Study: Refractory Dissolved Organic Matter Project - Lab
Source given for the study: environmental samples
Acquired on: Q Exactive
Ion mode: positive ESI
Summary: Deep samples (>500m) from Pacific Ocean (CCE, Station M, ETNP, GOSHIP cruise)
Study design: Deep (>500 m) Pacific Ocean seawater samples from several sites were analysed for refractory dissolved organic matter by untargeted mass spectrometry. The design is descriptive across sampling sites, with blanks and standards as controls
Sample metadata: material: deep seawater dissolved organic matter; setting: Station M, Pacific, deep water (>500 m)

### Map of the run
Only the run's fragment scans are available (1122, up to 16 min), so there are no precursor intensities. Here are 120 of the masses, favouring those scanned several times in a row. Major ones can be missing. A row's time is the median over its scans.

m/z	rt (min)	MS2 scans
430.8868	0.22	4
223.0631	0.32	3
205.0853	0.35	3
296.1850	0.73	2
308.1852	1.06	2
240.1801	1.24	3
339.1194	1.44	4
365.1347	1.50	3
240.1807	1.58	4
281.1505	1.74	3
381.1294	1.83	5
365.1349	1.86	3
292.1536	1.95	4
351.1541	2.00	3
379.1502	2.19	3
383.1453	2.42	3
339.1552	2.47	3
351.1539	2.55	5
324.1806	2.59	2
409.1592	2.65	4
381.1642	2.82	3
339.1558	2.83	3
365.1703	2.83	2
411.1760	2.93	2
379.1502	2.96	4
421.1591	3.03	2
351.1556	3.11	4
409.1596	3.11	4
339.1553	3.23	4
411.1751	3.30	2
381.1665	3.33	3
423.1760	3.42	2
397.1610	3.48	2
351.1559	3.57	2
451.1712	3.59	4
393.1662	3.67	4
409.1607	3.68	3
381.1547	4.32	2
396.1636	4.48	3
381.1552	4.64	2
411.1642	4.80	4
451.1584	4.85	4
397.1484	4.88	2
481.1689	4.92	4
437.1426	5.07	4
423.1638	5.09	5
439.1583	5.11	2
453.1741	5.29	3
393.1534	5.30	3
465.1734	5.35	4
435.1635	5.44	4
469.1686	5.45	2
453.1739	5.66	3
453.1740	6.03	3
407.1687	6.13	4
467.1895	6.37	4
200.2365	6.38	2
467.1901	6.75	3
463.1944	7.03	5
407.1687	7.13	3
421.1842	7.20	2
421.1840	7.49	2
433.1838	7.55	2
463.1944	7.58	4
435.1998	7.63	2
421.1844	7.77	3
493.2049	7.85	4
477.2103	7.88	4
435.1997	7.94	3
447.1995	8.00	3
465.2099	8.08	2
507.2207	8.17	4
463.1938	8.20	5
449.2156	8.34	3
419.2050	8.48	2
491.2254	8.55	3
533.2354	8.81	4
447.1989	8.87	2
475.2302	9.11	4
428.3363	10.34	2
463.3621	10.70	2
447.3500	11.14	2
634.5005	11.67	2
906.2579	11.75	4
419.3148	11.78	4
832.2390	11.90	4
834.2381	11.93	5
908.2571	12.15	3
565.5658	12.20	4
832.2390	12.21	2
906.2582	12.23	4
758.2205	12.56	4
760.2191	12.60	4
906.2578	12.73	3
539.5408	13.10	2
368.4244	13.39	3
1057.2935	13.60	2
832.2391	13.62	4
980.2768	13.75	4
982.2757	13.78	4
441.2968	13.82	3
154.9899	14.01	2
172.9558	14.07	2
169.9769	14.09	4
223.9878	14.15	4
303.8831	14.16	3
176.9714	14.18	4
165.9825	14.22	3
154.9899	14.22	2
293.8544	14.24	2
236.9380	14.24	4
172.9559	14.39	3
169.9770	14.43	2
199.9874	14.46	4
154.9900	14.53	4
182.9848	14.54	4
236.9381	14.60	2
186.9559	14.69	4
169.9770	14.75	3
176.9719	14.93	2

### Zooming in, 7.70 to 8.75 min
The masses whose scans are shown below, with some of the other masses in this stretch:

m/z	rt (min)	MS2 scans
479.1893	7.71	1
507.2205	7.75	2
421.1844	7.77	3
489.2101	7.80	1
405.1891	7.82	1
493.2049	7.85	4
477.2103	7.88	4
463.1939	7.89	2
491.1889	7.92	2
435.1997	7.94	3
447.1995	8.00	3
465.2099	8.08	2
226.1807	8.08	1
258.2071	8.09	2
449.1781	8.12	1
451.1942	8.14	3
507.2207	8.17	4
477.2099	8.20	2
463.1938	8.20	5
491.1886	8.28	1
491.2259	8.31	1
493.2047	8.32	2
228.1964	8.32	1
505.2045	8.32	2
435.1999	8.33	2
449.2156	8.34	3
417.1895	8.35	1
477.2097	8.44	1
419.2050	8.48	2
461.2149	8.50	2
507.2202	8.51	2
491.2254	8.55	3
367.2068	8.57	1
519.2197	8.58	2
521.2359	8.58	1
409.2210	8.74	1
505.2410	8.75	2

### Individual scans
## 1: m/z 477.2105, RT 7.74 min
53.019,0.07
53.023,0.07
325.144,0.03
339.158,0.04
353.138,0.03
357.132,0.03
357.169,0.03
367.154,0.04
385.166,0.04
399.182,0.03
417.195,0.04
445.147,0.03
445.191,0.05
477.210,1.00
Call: Composition C25H33O9+; not identified further. A better scan would help confirm this.

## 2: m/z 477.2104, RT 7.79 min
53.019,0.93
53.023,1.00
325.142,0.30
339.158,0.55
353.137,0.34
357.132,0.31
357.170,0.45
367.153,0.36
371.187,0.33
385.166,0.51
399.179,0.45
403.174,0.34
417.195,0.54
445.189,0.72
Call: Composition C25H33O9+; not identified further. A better scan would help confirm this.

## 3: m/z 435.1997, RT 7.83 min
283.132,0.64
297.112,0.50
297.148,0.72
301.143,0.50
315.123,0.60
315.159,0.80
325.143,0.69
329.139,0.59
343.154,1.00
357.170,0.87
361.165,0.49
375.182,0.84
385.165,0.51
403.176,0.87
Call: Unknown.

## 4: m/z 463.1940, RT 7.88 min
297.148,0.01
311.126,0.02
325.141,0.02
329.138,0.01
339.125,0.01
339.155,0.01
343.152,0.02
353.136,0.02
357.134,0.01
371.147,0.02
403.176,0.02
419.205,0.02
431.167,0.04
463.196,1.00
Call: Best ion formula, uncertain: C24H31O9+. A better scan would help confirm this.
Peak assignments:
  m/z 463.196 C24H31O9+ (precursor)
  m/z 431.167 C23H27O8+ (loss of CH4O)
  m/z 419.205 C23H31O7+ (loss of CO2)
  m/z 371.147 C21H23O6+ (loss of C3H8O3)
  m/z 353.136 C21H21O5+
  m/z 343.152 C20H23O5+
  m/z 329.138 C19H21O5+
  m/z 325.141 C20H21O4+
  m/z 311.126 C19H19O4+
  m/z 297.148 C19H21O3+
Structure candidates for C24H30O9 [M+H]+, most likely first:
  CC(=O)OCC12C(=O)C(O)C(C)C3(CC(c4ccoc4)OC3OC(C)=O)C1CCCC21CO1, p=16%
  COC(=O)C1CC(OC(C)=O)C(=O)C2C1(C)CCC1C(=O)OC(C(O)c3ccco3)CC12C, p=4%
  none of these, p=80%

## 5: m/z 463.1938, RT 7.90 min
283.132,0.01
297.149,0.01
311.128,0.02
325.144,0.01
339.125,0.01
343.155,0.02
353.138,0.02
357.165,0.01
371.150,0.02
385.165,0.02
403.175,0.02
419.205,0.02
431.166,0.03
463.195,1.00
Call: Best ion formula, uncertain: C24H31O9+. A better scan would help confirm this.

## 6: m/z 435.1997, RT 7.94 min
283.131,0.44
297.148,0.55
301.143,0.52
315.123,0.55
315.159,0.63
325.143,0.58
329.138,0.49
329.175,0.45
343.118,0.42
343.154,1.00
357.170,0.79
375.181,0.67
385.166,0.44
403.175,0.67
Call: No confident match or formula.

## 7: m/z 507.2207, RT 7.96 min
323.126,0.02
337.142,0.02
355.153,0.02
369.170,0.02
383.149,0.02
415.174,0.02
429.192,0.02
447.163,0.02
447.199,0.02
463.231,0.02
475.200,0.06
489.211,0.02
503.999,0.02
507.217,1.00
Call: Neutral losses: CO2 to 463.231, C2H4O2 to 447.199.

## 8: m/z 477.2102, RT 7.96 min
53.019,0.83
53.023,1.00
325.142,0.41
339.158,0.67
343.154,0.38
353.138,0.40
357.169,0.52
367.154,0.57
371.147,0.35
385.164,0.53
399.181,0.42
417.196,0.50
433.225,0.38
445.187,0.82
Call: Best ion formula, uncertain: C25H33O9+. A better scan would help confirm this.
Peak assignments:
  m/z 385.164 C22H25O6+ (loss of C3H8O3)
  m/z 371.147 C21H23O6+
  m/z 367.154 C22H23O5+
  m/z 357.169 C21H25O5+
  m/z 343.154 C20H23O5+
  m/z 339.158 C21H23O4+
  m/z 325.142 C20H21O4+

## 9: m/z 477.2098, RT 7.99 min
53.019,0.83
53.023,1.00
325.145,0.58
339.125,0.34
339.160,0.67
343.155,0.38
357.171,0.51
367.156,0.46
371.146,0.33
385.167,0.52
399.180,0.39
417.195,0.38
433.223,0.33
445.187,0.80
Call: Best ion formula, uncertain: C25H33O9+. A better scan would help confirm this.

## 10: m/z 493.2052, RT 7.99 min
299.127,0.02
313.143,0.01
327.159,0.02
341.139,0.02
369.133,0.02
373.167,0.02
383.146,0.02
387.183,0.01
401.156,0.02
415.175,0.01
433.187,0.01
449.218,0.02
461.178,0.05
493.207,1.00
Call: Best ion formula, uncertain: C25H33O10+.

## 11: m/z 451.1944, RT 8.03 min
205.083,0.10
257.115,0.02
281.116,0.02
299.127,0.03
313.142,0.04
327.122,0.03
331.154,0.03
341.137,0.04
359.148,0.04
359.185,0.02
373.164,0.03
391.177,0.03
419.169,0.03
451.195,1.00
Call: C23H31O9+; most likely C23H30O9 as [M+H]+. No structure assigned.
Peak assignments:
  m/z 451.195 C23H31O9+ (precursor)
  m/z 419.169 C22H27O8+ (loss of CH4O)
  m/z 373.164 C21H25O6+ (loss of C2H6O3)
  m/z 359.185 C21H27O5+ (loss of C2H4O4)
  m/z 359.148 C20H23O6+ (loss of C3H8O3)
  m/z 341.137 C20H21O5+
  m/z 313.142 C19H21O4+
  m/z 299.127 C18H19O4+

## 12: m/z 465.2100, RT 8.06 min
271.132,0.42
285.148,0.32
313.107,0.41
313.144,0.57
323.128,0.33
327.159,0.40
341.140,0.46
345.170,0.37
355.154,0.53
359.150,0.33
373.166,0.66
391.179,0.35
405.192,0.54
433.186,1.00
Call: Not annotated.

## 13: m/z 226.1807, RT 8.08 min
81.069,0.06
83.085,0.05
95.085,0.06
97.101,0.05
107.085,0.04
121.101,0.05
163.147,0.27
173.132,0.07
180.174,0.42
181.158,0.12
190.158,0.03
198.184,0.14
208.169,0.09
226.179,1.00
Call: Composition C13H24NO2+; not identified further.
Peak assignments:
  m/z 226.179 C13H24NO2+ (precursor)
  m/z 208.169 C13H22NO+ (loss of H2O)
  m/z 198.184 C12H24NO+ (loss of CO)
  m/z 190.158 C13H20N+ (loss of 2 H2O)
  m/z 181.158 C12H21O+ (loss of CH3NO)
  m/z 180.174 C12H22N+ (loss of CH2O2)
  m/z 173.132 C13H17+ (loss of 2 H2O + NH3)
  m/z 163.147 C12H19+ (loss of CH5NO2)
  m/z 121.101 C9H13+
  m/z 107.085 C8H11+
  m/z 97.101 C7H13+
  m/z 95.085 C7H11+
  m/z 83.085 C6H11+
  m/z 81.069 C6H9+

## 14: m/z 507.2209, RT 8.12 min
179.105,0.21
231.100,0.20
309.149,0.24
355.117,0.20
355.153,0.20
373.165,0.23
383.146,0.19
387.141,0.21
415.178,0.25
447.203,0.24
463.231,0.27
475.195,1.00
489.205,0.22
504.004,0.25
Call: Neutral losses: CH4O to 475.195, CO2 to 463.231.

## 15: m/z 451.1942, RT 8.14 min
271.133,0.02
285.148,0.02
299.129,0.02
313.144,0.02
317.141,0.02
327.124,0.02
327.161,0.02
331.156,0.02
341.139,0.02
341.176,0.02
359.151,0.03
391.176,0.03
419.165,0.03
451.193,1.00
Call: C23H31O9+; most likely C23H30O9 as [M+H]+. No structure assigned.

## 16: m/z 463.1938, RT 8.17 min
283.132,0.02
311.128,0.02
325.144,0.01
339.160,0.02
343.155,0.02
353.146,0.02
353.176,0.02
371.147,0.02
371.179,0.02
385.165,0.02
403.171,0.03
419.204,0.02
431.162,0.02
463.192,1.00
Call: Neutral losses: CO2 to 419.204, C2H4O2 to 403.171, C6H12O6 to 283.132.

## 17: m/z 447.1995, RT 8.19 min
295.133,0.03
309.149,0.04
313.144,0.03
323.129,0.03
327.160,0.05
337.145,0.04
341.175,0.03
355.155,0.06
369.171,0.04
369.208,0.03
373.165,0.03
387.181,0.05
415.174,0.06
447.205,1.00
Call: No confident match or formula.

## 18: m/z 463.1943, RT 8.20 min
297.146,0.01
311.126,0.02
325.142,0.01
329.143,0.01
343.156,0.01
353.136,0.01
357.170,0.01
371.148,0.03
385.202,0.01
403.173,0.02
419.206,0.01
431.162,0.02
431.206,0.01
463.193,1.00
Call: Neutral losses: C2H4O2 to 403.173.

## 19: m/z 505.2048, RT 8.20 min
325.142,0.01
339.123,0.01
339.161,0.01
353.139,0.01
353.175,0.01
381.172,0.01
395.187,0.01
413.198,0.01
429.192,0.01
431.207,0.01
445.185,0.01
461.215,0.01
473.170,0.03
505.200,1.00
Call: Neutral losses: CO2 to 461.215, C6H12O6 to 325.142.

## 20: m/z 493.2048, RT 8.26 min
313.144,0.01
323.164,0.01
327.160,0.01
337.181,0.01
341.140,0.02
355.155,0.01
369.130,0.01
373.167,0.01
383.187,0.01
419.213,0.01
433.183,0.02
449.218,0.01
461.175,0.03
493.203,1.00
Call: Neutral losses: C2H4O2 to 433.183.

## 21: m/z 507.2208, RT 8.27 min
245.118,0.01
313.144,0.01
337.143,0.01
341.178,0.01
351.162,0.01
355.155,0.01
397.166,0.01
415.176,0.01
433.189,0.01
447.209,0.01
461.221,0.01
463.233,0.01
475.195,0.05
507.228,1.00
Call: Neutral losses: CH4O to 475.195.

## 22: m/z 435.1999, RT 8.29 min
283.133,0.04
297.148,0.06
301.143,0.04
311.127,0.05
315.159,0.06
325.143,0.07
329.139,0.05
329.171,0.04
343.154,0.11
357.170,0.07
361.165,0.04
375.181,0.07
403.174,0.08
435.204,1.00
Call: Neutral losses: CH4O to 403.174.

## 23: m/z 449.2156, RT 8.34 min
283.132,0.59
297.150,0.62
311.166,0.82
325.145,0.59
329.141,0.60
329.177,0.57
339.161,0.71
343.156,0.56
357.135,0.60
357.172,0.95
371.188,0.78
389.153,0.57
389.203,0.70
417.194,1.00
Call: Composition C24H33O8+; not identified further. A better scan would help confirm this.

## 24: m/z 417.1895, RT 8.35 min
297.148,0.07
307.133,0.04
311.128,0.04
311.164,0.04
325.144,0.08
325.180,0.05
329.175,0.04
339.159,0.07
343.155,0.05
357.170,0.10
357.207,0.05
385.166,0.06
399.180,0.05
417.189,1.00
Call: Unassigned.

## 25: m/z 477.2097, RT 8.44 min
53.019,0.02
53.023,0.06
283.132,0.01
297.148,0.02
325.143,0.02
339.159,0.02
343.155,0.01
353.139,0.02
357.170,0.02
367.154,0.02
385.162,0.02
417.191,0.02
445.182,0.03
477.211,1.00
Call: Neutral losses: CH4O to 445.182.

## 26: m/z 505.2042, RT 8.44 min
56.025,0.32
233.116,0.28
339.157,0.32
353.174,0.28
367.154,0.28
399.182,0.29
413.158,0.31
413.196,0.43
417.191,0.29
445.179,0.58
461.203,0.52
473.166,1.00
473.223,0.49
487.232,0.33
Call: Not annotated.

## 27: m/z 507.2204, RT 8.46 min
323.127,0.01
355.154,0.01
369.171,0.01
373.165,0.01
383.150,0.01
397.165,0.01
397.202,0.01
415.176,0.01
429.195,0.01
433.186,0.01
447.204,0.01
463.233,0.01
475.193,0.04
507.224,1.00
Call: Neutral losses: CH4O to 475.193.

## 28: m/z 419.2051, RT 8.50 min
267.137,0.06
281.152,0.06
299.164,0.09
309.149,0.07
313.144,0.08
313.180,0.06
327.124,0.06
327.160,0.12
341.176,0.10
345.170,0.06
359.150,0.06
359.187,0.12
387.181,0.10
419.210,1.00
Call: No annotation.

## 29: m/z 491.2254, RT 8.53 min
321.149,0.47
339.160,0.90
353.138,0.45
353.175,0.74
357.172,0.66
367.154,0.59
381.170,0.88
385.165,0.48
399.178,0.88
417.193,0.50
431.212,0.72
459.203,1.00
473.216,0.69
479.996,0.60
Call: Best ion formula, uncertain: C26H35O9+. A better scan would help confirm this.

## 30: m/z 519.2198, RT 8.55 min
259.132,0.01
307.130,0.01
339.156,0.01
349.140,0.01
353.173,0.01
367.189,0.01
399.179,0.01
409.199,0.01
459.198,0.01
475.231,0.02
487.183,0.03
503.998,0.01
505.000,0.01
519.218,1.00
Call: Neutral losses: C2H4O2 to 459.198, C6H12O6 to 339.156.

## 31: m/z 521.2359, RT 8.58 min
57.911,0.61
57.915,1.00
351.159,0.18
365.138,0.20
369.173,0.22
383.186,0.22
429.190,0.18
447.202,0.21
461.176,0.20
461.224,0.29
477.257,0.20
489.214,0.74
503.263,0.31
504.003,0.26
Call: Unknown.

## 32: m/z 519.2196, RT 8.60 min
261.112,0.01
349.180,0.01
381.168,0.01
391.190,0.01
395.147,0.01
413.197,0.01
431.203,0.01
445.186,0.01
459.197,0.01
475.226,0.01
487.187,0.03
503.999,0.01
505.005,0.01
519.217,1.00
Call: Best ion formula, uncertain: C25H36NaO10+.
Peak assignments:
  m/z 519.217 C25H36NaO10+ (precursor)
  m/z 459.197 C23H32NaO8+ (loss of C2H4O2)
  m/z 445.186 C24H29O8+
  m/z 431.203 C22H32NaO7+ (loss of C3H4O3)
  m/z 395.147 C23H23O6+
  m/z 381.168 C23H25O5+
  m/z 349.180 C23H25O3+
  m/z 261.112 C15H17O4+

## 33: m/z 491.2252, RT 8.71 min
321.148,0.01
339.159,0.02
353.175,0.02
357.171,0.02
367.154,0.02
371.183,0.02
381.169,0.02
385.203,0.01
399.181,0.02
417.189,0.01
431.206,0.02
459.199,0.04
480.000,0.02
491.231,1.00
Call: Neutral losses: CH4O to 459.199.

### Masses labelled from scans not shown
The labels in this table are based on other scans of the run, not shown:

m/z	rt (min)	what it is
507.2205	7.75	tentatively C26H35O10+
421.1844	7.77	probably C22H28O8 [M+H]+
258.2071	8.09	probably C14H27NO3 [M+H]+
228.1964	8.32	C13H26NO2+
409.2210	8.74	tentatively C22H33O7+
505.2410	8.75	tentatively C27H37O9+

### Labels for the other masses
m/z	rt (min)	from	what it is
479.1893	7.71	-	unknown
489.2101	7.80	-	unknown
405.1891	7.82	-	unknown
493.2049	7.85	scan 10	tentatively C25H33O10+
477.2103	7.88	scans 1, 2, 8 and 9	probably C25H33O9+
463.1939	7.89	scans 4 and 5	tentatively C24H31O9+
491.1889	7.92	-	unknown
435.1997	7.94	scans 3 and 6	unknown
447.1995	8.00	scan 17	unknown
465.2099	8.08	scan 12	unknown
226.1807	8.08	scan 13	C13H24NO2+
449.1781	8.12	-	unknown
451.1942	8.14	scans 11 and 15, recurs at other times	probably C23H30O9 [M+H]+ (perhaps background, or a peak's tail)
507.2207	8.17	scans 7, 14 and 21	unknown
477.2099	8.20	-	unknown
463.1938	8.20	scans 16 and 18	unknown
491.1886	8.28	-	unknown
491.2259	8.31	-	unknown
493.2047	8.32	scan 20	unknown
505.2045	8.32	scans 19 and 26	unknown
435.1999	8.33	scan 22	unknown
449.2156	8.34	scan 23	probably C24H33O8+
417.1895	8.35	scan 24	unknown
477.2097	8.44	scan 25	unknown
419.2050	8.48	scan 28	unknown
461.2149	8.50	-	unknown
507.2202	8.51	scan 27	unknown
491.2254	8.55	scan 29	tentatively C26H35O9+
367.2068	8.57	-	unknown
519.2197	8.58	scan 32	tentatively C25H36NaO10+
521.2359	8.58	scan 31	unknown